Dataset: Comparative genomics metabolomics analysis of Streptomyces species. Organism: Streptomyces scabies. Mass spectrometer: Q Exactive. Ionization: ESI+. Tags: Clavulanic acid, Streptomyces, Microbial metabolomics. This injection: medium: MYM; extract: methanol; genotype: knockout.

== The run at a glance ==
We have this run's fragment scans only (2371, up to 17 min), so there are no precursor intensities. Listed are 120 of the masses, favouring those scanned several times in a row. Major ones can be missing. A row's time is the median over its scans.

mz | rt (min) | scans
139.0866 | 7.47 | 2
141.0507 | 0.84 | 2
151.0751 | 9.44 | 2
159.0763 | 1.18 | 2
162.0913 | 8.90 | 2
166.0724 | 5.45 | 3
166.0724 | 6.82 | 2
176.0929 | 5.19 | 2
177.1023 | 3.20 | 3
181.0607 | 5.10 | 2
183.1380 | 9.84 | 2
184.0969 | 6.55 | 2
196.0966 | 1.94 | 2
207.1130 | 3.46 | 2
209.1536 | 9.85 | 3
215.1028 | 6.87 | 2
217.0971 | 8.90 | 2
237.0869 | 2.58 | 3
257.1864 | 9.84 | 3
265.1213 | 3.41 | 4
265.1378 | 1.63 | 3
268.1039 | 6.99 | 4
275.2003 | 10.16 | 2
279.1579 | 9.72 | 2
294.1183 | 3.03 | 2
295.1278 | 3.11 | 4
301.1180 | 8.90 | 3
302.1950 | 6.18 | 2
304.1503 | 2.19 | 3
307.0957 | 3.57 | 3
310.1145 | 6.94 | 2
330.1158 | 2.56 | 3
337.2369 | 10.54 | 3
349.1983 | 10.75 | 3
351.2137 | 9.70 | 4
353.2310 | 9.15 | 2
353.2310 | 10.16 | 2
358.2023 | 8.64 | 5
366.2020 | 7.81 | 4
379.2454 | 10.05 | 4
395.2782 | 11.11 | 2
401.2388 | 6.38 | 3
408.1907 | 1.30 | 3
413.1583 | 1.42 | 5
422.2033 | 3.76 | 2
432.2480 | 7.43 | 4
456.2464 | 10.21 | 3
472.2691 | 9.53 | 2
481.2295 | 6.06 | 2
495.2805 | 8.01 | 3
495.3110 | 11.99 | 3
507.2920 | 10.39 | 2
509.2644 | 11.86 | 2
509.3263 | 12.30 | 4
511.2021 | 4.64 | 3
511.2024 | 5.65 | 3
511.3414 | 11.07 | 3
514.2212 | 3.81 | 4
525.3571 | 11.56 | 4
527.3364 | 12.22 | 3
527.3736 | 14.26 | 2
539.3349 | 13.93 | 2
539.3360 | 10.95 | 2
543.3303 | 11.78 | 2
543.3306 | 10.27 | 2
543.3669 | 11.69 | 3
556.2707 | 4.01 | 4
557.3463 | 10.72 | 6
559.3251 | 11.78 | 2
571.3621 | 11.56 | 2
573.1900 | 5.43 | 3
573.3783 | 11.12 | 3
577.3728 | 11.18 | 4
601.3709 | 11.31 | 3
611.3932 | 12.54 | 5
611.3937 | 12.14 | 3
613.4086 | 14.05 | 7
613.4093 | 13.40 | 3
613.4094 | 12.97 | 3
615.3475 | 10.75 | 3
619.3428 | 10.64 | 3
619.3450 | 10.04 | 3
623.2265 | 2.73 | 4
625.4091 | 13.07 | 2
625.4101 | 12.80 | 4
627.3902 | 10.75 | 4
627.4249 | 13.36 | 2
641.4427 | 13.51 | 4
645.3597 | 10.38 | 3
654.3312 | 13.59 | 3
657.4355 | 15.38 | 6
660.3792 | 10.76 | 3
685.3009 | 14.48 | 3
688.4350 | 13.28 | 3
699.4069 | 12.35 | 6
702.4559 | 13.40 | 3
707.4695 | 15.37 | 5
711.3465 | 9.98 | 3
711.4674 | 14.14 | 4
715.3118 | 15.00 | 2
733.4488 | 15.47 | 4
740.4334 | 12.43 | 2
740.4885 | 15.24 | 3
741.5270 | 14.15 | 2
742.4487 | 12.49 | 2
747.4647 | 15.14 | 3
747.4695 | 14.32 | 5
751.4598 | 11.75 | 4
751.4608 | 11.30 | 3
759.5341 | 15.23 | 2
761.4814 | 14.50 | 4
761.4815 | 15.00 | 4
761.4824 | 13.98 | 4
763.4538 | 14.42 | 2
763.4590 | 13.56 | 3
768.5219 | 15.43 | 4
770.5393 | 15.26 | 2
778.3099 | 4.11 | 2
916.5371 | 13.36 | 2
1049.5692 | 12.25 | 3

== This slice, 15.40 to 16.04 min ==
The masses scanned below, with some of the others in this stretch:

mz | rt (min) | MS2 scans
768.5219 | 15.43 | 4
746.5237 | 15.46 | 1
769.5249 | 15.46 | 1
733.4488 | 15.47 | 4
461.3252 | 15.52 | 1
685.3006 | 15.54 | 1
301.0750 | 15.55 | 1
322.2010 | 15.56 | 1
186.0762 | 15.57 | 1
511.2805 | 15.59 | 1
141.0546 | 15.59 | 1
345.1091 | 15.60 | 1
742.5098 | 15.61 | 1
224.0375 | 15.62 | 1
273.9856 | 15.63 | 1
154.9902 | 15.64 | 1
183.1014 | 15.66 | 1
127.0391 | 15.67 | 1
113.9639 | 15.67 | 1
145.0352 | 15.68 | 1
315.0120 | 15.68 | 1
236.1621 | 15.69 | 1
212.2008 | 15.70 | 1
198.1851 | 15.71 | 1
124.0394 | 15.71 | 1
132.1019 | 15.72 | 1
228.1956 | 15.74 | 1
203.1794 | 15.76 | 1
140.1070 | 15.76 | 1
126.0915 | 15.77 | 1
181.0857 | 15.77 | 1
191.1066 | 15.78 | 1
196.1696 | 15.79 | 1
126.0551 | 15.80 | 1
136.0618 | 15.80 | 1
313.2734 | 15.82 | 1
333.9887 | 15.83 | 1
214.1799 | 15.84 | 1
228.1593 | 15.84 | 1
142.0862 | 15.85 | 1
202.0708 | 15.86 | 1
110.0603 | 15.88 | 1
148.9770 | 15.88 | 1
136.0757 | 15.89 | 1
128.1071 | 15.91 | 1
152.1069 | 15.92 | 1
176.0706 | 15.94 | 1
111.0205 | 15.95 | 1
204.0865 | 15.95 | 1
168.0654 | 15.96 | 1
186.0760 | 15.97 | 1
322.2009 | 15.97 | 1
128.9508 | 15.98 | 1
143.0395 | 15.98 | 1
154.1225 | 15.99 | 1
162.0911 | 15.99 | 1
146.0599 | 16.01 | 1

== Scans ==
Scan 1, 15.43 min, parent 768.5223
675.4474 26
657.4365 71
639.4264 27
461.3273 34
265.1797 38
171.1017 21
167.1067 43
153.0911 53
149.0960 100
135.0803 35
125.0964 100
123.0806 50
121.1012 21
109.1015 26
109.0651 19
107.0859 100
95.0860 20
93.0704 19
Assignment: Low-mass fragments fit 171.1017 C9H15O3+, 149.0960 C10H13O+, 135.0803 C9H11O+, 125.0964 C8H13O+, 123.0806 C8H11O+, 121.1012 C9H13+, 109.1015 C8H13+, 109.0651 C7H9O+, 107.0859 C8H11+, 95.0860 C7H11+, 93.0704 C7H9+.

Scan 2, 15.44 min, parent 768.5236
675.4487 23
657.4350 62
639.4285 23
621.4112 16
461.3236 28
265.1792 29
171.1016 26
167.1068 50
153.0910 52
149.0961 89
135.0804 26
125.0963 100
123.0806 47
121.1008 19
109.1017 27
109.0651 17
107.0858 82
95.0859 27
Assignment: Low-mass fragments fit 171.1016 C9H15O3+, 149.0961 C10H13O+, 135.0804 C9H11O+, 125.0963 C8H13O+, 123.0806 C8H11O+, 109.1017 C8H13+, 109.0651 C7H9O+, 107.0858 C8H11+, 95.0859 C7H11+.

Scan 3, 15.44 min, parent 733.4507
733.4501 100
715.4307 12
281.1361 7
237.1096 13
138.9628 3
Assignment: Ion formula probably C39H66NaO11+.
Assigned peaks:
237.1096: C11H18NaO4+
281.1361: C13H22NaO5+
733.4501: C39H66NaO11+ precursor
Candidates for C39H66O11 [M+Na]+, with the chance of each:
CC(=CC(C)CCC(O)CC1CC(O)C(C)C2(O1)OC(C)(C1CCC(C)(C3OC(C4OC(O)(CO)C(C)CC4C)CC3C)O1)CC2C)C(=O)O (in silico) (0.10)
O-Demethylabierixin, CC(=CC(C)C(=O)O)CCC(O)CC1CC(O)C(C)C2(O1)OC(C)(C1CCC(C)(C3OC(C4OC(O)(CO)C(C)CC4C)CC3C)O1)CC2C (0.07)
other (0.83)

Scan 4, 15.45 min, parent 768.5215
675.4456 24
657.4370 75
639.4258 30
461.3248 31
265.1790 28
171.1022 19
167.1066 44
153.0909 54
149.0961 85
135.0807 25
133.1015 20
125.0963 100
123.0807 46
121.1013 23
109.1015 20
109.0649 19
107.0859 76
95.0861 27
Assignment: Low-mass fragments fit 171.1022 C9H15O3+, 149.0961 C10H13O+, 135.0807 C9H11O+, 133.1015 C10H13+, 125.0963 C8H13O+, 123.0807 C8H11O+, 121.1013 C9H13+, 109.1015 C8H13+, 109.0649 C7H9O+, 107.0859 C8H11+, 95.0861 C7H11+.

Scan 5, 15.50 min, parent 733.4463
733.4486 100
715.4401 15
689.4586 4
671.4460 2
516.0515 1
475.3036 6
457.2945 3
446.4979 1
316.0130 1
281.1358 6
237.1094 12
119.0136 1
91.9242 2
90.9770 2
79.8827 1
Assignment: Ion C39H66NaO11+, likely [M+Na]+ of C39H66O11; structure open.
Assigned peaks:
237.1094: C11H18NaO4+
281.1358: C13H22NaO5+
475.3036: C26H44NaO6+
689.4586: C38H66NaO9+ loss of CO2
715.4401: C39H64NaO10+ loss of H2O
733.4486: C39H66NaO11+ precursor
Candidates for C39H66O11 [M+Na]+, with the chance of each:
O-Demethylabierixin, CC(=CC(C)C(=O)O)CCC(O)CC1CC(O)C(C)C2(O1)OC(C)(C1CCC(C)(C3OC(C4OC(O)(CO)C(C)CC4C)CC3C)O1)CC2C (0.19)
CC1CC(C)C(O)(CO)OC1C1CC(C)C(C2(C)CCC(C3(C)CC(C)C4(OC(CC5CCC(C)C(C(C)C(=O)O)O5)CC(O)C4C)O3)O2)O1 (in silico) (0.14)
other (0.67)

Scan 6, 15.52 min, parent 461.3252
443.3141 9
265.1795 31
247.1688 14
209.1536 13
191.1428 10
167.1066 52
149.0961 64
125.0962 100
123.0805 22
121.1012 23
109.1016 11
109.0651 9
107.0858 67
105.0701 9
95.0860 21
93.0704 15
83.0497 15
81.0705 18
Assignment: Ion formula probably C28H45O5+.
Assigned peaks:
81.0705: C6H9+
83.0497: C5H7O+
93.0704: C7H9+
95.0860: C7H11+
105.0701: C8H9+
107.0858: C8H11+
109.0651: C7H9O+
109.1016: C8H13+
121.1012: C9H13+
123.0805: C8H11O+
125.0962: C8H13O+
149.0961: C10H13O+
167.1066: C10H15O2+
191.1428: C13H19O+
209.1536: C13H21O2+
247.1688: C16H23O2+
265.1795: C16H25O3+

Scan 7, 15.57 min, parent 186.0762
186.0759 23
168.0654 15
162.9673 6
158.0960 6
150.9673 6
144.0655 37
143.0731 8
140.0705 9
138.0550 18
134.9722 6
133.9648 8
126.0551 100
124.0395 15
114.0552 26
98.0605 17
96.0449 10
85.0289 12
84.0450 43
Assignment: The ion is C8H12NO4+.
Assigned peaks:
84.0450: C4H6NO+
85.0289: C4H5O2+
96.0449: C5H6NO+ loss of C3H6O3
98.0605: C5H8NO+ loss of C3H4O3
114.0552: C5H8NO2+ loss of C3H4O2
124.0395: C6H6NO2+ loss of C2H6O2
126.0551: C6H8NO2+ loss of C2H4O2
138.0550: C7H8NO2+ loss of CH4O2
140.0705: C7H10NO2+ loss of CH2O2
144.0655: C6H10NO3+ loss of C2H2O
168.0654: C8H10NO3+ loss of H2O
186.0759: C8H12NO4+ precursor

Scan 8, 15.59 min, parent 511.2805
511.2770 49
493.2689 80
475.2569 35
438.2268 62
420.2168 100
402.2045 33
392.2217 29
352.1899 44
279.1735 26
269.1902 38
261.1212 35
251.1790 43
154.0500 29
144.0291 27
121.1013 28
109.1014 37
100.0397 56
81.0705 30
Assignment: Ion C29H39N2O6+, likely [M+H]+ of C29H38N2O6; structure open.
Assigned peaks:
81.0705: C6H9+
100.0397: C4H6NO2+
109.1014: C8H13+
121.1013: C9H13+
144.0291: C5H6NO4+
154.0500: C7H8NO3+
251.1790: C19H23+
269.1902: C19H25O+
352.1899: C19H28O6+•
392.2217: C25H30NO3+
402.2045: C23H30O6+•
420.2168: C26H30NO4+ loss of C3H9NO2
438.2268: C26H32NO5+ loss of C3H7NO
493.2689: C29H37N2O5+ loss of H2O
511.2770: C29H39N2O6+ precursor
Candidates for C29H38N2O6 [M+H]+, with the chance of each:
Maltophilin, CCC1CC2CC3C4CC=CC(=O)NCCC(O)C5NC(=O)C(=C(O)C=CC4CC(=O)C3C2C1C)C5=O (0.10)
other (0.90)

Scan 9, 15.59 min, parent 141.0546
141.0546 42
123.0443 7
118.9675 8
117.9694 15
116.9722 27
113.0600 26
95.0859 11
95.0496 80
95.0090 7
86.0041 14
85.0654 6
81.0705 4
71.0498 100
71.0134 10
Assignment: The ion is C7H9O3+.
Assigned peaks:
71.0134: C3H3O2+ loss of C4H6O
71.0498: C4H7O+ loss of C3H2O2
85.0654: C5H9O+ loss of C2O2
95.0496: C6H7O+ loss of CH2O2
113.0600: C6H9O2+ loss of CO
123.0443: C7H7O2+ loss of H2O
141.0546: C7H9O3+ precursor

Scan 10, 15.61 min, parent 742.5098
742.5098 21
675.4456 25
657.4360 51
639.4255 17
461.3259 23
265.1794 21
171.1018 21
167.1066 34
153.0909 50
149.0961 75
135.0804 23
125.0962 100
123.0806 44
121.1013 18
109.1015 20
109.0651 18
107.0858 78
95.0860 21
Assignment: Tentatively Nigericin, COC1CC(CC2CCC(C)C(C(C)C(=O)O)O2)OC2(OC(C)(C3CCC(C)(C4OC(C5OC(O)(CO)C(C)CC5C)CC4C)O3)CC2C)C1C (C40H68O11, [M+NH4]+).
Assigned peaks:
95.0860: C7H11+
107.0858: C8H11+
109.0651: C7H9O+
109.1015: C8H13+
121.1013: C9H13+
123.0806: C8H11O+
125.0962: C8H13O+
135.0804: C9H11O+
149.0961: C10H13O+
153.0909: C9H13O2+
167.1066: C10H15O2+
171.1018: C9H15O3+
265.1794: C16H25O3+
461.3259: C28H45O5+
639.4255: C39H59O7+
657.4360: C39H61O8+
675.4456: C39H63O9+
742.5098: C40H72NO11+ precursor
Candidates for C40H68O11 [M+NH4]+, with the chance of each:
Nigericin, COC1CC(CC2CCC(C)C(C(C)C(=O)O)O2)OC2(OC(C)(C3CCC(C)(C4OC(C5OC(O)(CO)C(C)CC5C)CC4C)O3)CC2C)C1C (0.53)
Abierixin, COC1CC(CC(O)CCC(C)C=C(C)C(=O)O)OC2(OC(C)(C3CCC(C)(C4OC(C5OC(O)(CO)C(C)CC5C)CC4C)O3)CC2C)C1C (0.12)
CC1CC(C)C(O)(CO)OC1C1CC(C)C(C2(C)CCC(C3(C)CC(C)C4(OC(CC5CCC(C)C(C(C)C(=O)O)O5)CC(CO)C4C)O3)O2)O1 (0.04)
other (0.31)

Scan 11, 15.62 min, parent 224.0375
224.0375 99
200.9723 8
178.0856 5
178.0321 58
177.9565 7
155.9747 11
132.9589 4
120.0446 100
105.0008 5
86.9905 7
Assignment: Dihydroaeruginoic acid, C10H9NO3S, [M+H]+, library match (level 2). SMILES O=C(O)C1CSC(c2ccccc2O)=N1. Compound class: Carboxylic acids and derivatives.
Assigned peaks:
86.9905: C3H3OS+
105.0008: C3H5O2S+
120.0446: C7H6NO+
178.0321: C9H8NOS+ loss of CH2O2
224.0375: C10H10NO3S+ precursor

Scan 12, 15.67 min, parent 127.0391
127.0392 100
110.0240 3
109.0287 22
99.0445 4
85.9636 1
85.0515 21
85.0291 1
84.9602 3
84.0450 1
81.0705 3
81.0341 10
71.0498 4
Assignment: The ion is C6H7O3+. Likely class: Phenols.
Assigned peaks:
71.0498: C4H7O+ loss of C2O2
81.0341: C5H5O+ loss of CH2O2
85.0291: C4H5O2+ loss of C2H2O
99.0445: C5H7O2+ loss of CO
109.0287: C6H5O2+ loss of H2O
127.0392: C6H7O3+ precursor

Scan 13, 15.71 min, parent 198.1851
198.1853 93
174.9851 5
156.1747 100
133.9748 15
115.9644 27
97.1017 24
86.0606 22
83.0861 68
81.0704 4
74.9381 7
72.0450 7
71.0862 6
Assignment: Ion C12H24NO+, likely [M+H]+ of C12H23NO; structure open.
Assigned peaks:
71.0862: C5H11+
72.0450: C3H6NO+
81.0704: C6H9+
83.0861: C6H11+
86.0606: C4H8NO+
97.1017: C7H13+
156.1747: C10H22N+ loss of C2H2O
198.1853: C12H24NO+ precursor

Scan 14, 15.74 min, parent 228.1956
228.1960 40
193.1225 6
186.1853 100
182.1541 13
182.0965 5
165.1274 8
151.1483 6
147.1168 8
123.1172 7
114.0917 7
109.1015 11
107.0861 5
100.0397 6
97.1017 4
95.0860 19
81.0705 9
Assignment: Ion C13H26NO2+, likely [M+H]+ of C13H25NO2; structure open.
Assigned peaks:
81.0705: C6H9+
95.0860: C7H11+
97.1017: C7H13+
100.0397: C4H6NO2+
107.0861: C8H11+
109.1015: C8H13+
114.0917: C6H12NO+
123.1172: C9H15+
147.1168: C11H15+
151.1483: C11H19+ loss of C2H7NO2
165.1274: C11H17O+
182.1541: C11H20NO+ loss of C2H6O
186.1853: C11H24NO+ loss of C2H2O
228.1960: C13H26NO2+ precursor
Candidates for C13H25NO2 [M+H]+, with the chance of each:
N-(9-methyl-8-oxodecyl)acetamide, CC(=O)NCCCCCCCC(=O)C(C)C (0.14)
N-(10-oxoundecyl)acetamide, CC(=O)CCCCCCCCCNC(C)=O (0.13)
CCCC(O)CC1CCCC(CC(C)=O)N1 (0.12)
N-(8-oxoundecyl)acetamide, CCCC(=O)CCCCCCCNC(C)=O (0.04)
other (0.57)

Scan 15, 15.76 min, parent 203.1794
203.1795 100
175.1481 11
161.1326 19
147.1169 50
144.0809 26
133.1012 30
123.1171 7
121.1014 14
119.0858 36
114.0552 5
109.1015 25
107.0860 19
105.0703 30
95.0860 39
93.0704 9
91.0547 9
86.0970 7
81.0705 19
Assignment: Formula only (level 4): ion C15H23+; adduct uncertain.
Assigned peaks:
81.0705: C6H9+
91.0547: C7H7+
93.0704: C7H9+
95.0860: C7H11+
105.0703: C8H9+ loss of C7H14
107.0860: C8H11+ loss of C7H12
109.1015: C8H13+ loss of C7H10
119.0858: C9H11+ loss of C6H12
121.1014: C9H13+ loss of C6H10
123.1171: C9H15+ loss of C6H8
133.1012: C10H13+ loss of C5H10
147.1169: C11H15+ loss of C4H8
161.1326: C12H17+ loss of C3H6
175.1481: C13H19+ loss of C2H4
203.1795: C15H23+ precursor

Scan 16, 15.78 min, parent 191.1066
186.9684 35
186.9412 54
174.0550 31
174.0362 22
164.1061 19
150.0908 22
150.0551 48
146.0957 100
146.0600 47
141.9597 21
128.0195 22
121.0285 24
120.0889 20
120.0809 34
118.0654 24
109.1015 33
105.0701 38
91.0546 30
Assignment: Low-mass fragments fit 120.0809 C8H10N+, 118.0654 C8H8N+, 109.1015 C8H13+, 105.0701 C8H9+, 91.0546 C7H7+.

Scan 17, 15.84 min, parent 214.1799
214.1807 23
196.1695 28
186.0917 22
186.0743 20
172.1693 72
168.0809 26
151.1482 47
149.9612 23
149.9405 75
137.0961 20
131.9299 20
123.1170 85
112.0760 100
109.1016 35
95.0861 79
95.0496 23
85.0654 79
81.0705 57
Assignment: The ion is C12H24NO2+.
Assigned peaks:
81.0705: C6H9+
85.0654: C5H9O+
95.0496: C6H7O+
95.0861: C7H11+
109.1016: C8H13+
112.0760: C6H10NO+
123.1170: C9H15+ loss of C3H9NO2
137.0961: C9H13O+
151.1482: C11H19+ loss of CH5NO2
172.1693: C10H22NO+ loss of C2H2O
196.1695: C12H22NO+ loss of H2O
214.1807: C12H24NO2+ precursor

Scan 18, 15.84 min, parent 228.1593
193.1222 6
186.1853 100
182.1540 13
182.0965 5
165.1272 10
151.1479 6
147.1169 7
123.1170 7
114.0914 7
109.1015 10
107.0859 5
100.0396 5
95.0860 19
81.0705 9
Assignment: The ion is C12H22NO3+. Much of the strong signal is not assigned to this ion.

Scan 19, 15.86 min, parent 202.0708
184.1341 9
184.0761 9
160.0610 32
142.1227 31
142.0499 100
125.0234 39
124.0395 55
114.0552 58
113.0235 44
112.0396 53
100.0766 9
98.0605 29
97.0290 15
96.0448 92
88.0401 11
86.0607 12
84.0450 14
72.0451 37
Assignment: The ion is C8H12NO5+.
Assigned peaks:
72.0451: C3H6NO+
84.0450: C4H6NO+
86.0607: C4H8NO+
88.0401: C3H6NO2+
96.0448: C5H6NO+
97.0290: C5H5O2+
98.0605: C5H8NO+
100.0766: C5H10NO+
112.0396: C5H6NO2+ loss of C3H6O3
113.0235: C5H5O3+ loss of C3H7NO2
114.0552: C5H8NO2+ loss of C3H4O3
124.0395: C6H6NO2+ loss of C2H6O3
125.0234: C6H5O3+ loss of C2H7NO2
142.0499: C6H8NO3+ loss of C2H4O2
160.0610: C6H10NO4+ loss of C2H2O

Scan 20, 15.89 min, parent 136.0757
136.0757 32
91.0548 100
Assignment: The ion is C8H10NO+. Likely class: Benzene and substituted derivatives.
Assigned peaks:
91.0548: C7H7+ loss of CH3NO
136.0757: C8H10NO+ precursor

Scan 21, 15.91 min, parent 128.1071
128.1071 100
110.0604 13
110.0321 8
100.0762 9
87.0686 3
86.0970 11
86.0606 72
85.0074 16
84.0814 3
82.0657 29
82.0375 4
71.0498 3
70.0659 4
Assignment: The ion is C7H14NO+.
Assigned peaks:
70.0659: C4H8N+ loss of C3H6O
71.0498: C4H7O+ loss of C3H7N
82.0657: C5H8N+ loss of C2H6O
84.0814: C5H10N+ loss of C2H4O
86.0606: C4H8NO+ loss of C3H6
86.0970: C5H12N+ loss of C2H2O
100.0762: C5H10NO+ loss of C2H4
128.1071: C7H14NO+ precursor

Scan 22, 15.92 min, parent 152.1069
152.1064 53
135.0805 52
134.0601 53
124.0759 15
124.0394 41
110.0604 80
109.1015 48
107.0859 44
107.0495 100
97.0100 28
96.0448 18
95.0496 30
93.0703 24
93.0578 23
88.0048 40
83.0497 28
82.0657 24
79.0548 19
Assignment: The ion is C9H14NO+.
Assigned peaks:
79.0548: C6H7+ loss of C3H7NO
82.0657: C5H8N+ loss of C4H6O
83.0497: C5H7O+ loss of C4H7N
93.0578: C6H7N+•
93.0703: C7H9+ loss of C2H5NO
95.0496: C6H7O+ loss of C3H7N
96.0448: C5H6NO+ loss of C4H8
107.0495: C7H7O+ loss of C2H7N
107.0859: C8H11+ loss of CH3NO
109.1015: C8H13+ loss of HNCO
110.0604: C6H8NO+ loss of C3H6
124.0759: C7H10NO+ loss of C2H4
135.0805: C9H11O+ loss of NH3
152.1064: C9H14NO+ precursor

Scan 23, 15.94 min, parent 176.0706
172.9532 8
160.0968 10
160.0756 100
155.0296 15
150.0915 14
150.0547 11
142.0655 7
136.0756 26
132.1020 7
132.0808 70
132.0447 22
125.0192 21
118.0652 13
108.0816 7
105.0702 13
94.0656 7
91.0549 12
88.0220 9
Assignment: Ion C10H10NO2+, likely [M+H]+ of C10H9NO2; structure open.
Assigned peaks:
91.0549: C7H7+ loss of C3H3NO2
94.0656: C6H8N+ loss of C4H2O2
105.0702: C8H9+ loss of C2HNO2
118.0652: C8H8N+ loss of C2H2O2
132.0447: C8H6NO+ loss of C2H4O
132.0808: C9H10N+ loss of CO2
150.0547: C8H8NO2+ loss of C2H2

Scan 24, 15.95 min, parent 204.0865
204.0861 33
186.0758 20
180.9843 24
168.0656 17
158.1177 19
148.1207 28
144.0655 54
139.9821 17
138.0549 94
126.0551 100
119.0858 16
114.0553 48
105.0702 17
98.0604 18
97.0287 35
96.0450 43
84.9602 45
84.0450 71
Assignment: The ion is C8H14NO5+.
Assigned peaks:
84.0450: C4H6NO+
96.0450: C5H6NO+
97.0287: C5H5O2+
98.0604: C5H8NO+
114.0553: C5H8NO2+ loss of C3H6O3
126.0551: C6H8NO2+ loss of C2H6O3
138.0549: C7H8NO2+
144.0655: C6H10NO3+ loss of C2H4O2
168.0656: C8H10NO3+ loss of 2 H2O
186.0758: C8H12NO4+ loss of H2O
204.0861: C8H14NO5+ precursor

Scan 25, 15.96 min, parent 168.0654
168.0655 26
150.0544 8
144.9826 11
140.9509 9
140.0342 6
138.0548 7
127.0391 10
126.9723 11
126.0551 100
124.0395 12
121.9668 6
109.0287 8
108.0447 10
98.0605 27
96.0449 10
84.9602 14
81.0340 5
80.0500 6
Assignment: The ion is C8H10NO3+.
Assigned peaks:
80.0500: C5H6N+ loss of C3H4O3
81.0340: C5H5O+ loss of C3H5NO2
96.0449: C5H6NO+ loss of C3H4O2
98.0605: C5H8NO+ loss of C3H2O2
108.0447: C6H6NO+ loss of C2H4O2
109.0287: C6H5O2+ loss of C2H5NO
124.0395: C6H6NO2+ loss of C2H4O
126.0551: C6H8NO2+ loss of C2H2O
127.0391: C6H7O3+ loss of C2H3N
138.0548: C7H8NO2+ loss of CH2O
140.0342: C6H6NO3+ loss of C2H4
150.0544: C8H8NO2+ loss of H2O
168.0655: C8H10NO3+ precursor

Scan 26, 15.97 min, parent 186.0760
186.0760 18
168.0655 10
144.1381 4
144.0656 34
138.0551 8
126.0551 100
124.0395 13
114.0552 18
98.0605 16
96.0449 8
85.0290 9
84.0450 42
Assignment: The ion is C8H12NO4+.
Assigned peaks:
84.0450: C4H6NO+
85.0290: C4H5O2+
96.0449: C5H6NO+ loss of C3H6O3
98.0605: C5H8NO+ loss of C3H4O3
114.0552: C5H8NO2+ loss of C3H4O2
124.0395: C6H6NO2+ loss of C2H6O2
126.0551: C6H8NO2+ loss of C2H4O2
138.0551: C7H8NO2+ loss of CH4O2
144.0656: C6H10NO3+ loss of C2H2O
168.0655: C8H10NO3+ loss of H2O
186.0760: C8H12NO4+ precursor

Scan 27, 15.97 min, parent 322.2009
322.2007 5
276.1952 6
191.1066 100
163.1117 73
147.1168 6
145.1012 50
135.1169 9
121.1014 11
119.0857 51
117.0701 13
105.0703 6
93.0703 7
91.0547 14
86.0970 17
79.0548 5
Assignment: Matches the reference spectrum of CFA-L-isoleucine. Formula C18H27NO4, ion [M+H]+, structure CCC1C=C(C(=O)NC(C(=O)O)C(C)CC)C2CCC(=O)C2C1. Could also be CCC1CC2C(=O)CCC2C(C(=O)N=C(C(=O)O)C(C)CC)C1. (Carboxylic acids and derivatives).
Assigned peaks:
79.0548: C6H7+
86.0970: C5H12N+
91.0547: C7H7+
93.0703: C7H9+
105.0703: C8H9+
117.0701: C9H9+
119.0857: C9H11+
121.1014: C9H13+
135.1169: C10H15+
145.1012: C11H13+
147.1168: C11H15+
163.1117: C11H15O+
191.1066: C12H15O2+
322.2007: C18H28NO4+ precursor

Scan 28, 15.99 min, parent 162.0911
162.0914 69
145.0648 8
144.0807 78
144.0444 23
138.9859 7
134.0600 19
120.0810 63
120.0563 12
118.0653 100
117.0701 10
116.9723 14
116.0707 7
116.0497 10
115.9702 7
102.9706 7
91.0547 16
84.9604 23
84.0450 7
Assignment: Ion C10H12NO+, likely [M+H]+ of C10H11NO; structure open.
Assigned peaks:
84.0450: C4H6NO+ loss of C6H6
91.0547: C7H7+ loss of C3H5NO
116.0497: C8H6N+ loss of C2H6O
117.0701: C9H9+ loss of CH3NO
118.0653: C8H8N+ loss of C2H4O
120.0563: C8H8O+•
120.0810: C8H10N+ loss of C2H2O
134.0600: C8H8NO+ loss of C2H4
144.0807: C10H10N+ loss of H2O
145.0648: C10H9O+ loss of NH3
162.0914: C10H12NO+ precursor

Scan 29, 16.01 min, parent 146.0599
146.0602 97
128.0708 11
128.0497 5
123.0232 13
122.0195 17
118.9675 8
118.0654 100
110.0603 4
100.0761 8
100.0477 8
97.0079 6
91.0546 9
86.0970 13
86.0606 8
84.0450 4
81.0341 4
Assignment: The ion is C9H8NO+.
Assigned peaks:
81.0341: C5H5O+ loss of C4H3N
91.0546: C7H7+ loss of C2HNO
118.0654: C8H8N+ loss of CO
128.0497: C9H6N+ loss of H2O
146.0602: C9H8NO+ precursor

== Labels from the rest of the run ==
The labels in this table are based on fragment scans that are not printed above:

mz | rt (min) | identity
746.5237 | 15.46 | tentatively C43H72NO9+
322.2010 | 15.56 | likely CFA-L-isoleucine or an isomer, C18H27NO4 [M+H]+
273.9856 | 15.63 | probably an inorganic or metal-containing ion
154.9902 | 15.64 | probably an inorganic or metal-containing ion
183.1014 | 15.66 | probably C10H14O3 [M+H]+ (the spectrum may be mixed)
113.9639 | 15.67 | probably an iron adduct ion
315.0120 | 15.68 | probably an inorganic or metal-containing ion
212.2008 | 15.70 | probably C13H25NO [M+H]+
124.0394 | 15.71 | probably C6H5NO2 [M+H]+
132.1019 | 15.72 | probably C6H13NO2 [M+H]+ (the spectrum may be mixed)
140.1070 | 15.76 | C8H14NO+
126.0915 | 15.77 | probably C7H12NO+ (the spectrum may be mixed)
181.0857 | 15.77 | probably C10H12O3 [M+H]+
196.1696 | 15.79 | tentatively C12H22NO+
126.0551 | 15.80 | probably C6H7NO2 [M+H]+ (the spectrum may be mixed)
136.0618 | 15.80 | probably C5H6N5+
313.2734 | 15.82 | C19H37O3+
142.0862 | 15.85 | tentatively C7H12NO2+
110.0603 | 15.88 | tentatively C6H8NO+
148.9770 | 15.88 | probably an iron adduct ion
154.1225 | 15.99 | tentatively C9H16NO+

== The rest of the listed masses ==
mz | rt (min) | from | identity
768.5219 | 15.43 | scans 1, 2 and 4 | unknown
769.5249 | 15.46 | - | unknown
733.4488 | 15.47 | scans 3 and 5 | probably C39H66O11 [M+Na]+
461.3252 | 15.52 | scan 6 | tentatively C28H45O5+
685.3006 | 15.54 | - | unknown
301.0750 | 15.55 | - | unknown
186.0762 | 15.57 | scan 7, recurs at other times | C8H12NO4+ (perhaps background, or a peak's tail)
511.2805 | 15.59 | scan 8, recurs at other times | probably C29H38N2O6 [M+H]+ (perhaps background, or a peak's tail)
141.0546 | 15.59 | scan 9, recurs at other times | C7H9O3+ (perhaps background, or a peak's tail)
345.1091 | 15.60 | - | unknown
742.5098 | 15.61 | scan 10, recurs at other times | tentatively Nigericin, C40H68O11 [M+NH4]+ (perhaps background, or a peak's tail)
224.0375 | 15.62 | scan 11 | putatively Dihydroaeruginoic acid, C10H9NO3S [M+H]+
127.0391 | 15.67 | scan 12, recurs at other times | C6H7O3+ (perhaps background, or a peak's tail)
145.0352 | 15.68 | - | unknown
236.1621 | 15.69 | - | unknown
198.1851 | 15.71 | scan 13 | probably C12H23NO [M+H]+
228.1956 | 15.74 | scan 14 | probably C13H25NO2 [M+H]+
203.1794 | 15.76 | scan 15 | C15H23+
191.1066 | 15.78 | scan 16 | unknown
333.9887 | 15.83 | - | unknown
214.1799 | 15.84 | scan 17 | C12H24NO2+
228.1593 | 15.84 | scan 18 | probably C12H22NO3+ (the spectrum may be mixed)
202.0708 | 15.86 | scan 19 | C8H12NO5+
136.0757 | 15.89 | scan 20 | C8H10NO+
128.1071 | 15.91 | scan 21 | C7H14NO+
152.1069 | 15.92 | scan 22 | C9H14NO+
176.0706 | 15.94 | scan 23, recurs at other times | probably C10H9NO2 [M+H]+ (perhaps background, or a peak's tail)
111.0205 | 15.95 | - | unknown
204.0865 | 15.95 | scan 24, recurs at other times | C8H14NO5+ (perhaps background, or a peak's tail)
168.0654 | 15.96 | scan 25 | C8H10NO3+
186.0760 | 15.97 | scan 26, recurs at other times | C8H12NO4+ (perhaps background, or a peak's tail)
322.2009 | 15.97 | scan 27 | putatively CFA-L-isoleucine or an isomer, C18H27NO4 [M+H]+
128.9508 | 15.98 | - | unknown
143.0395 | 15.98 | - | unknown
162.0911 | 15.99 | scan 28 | probably C10H11NO [M+H]+
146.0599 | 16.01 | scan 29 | C9H8NO+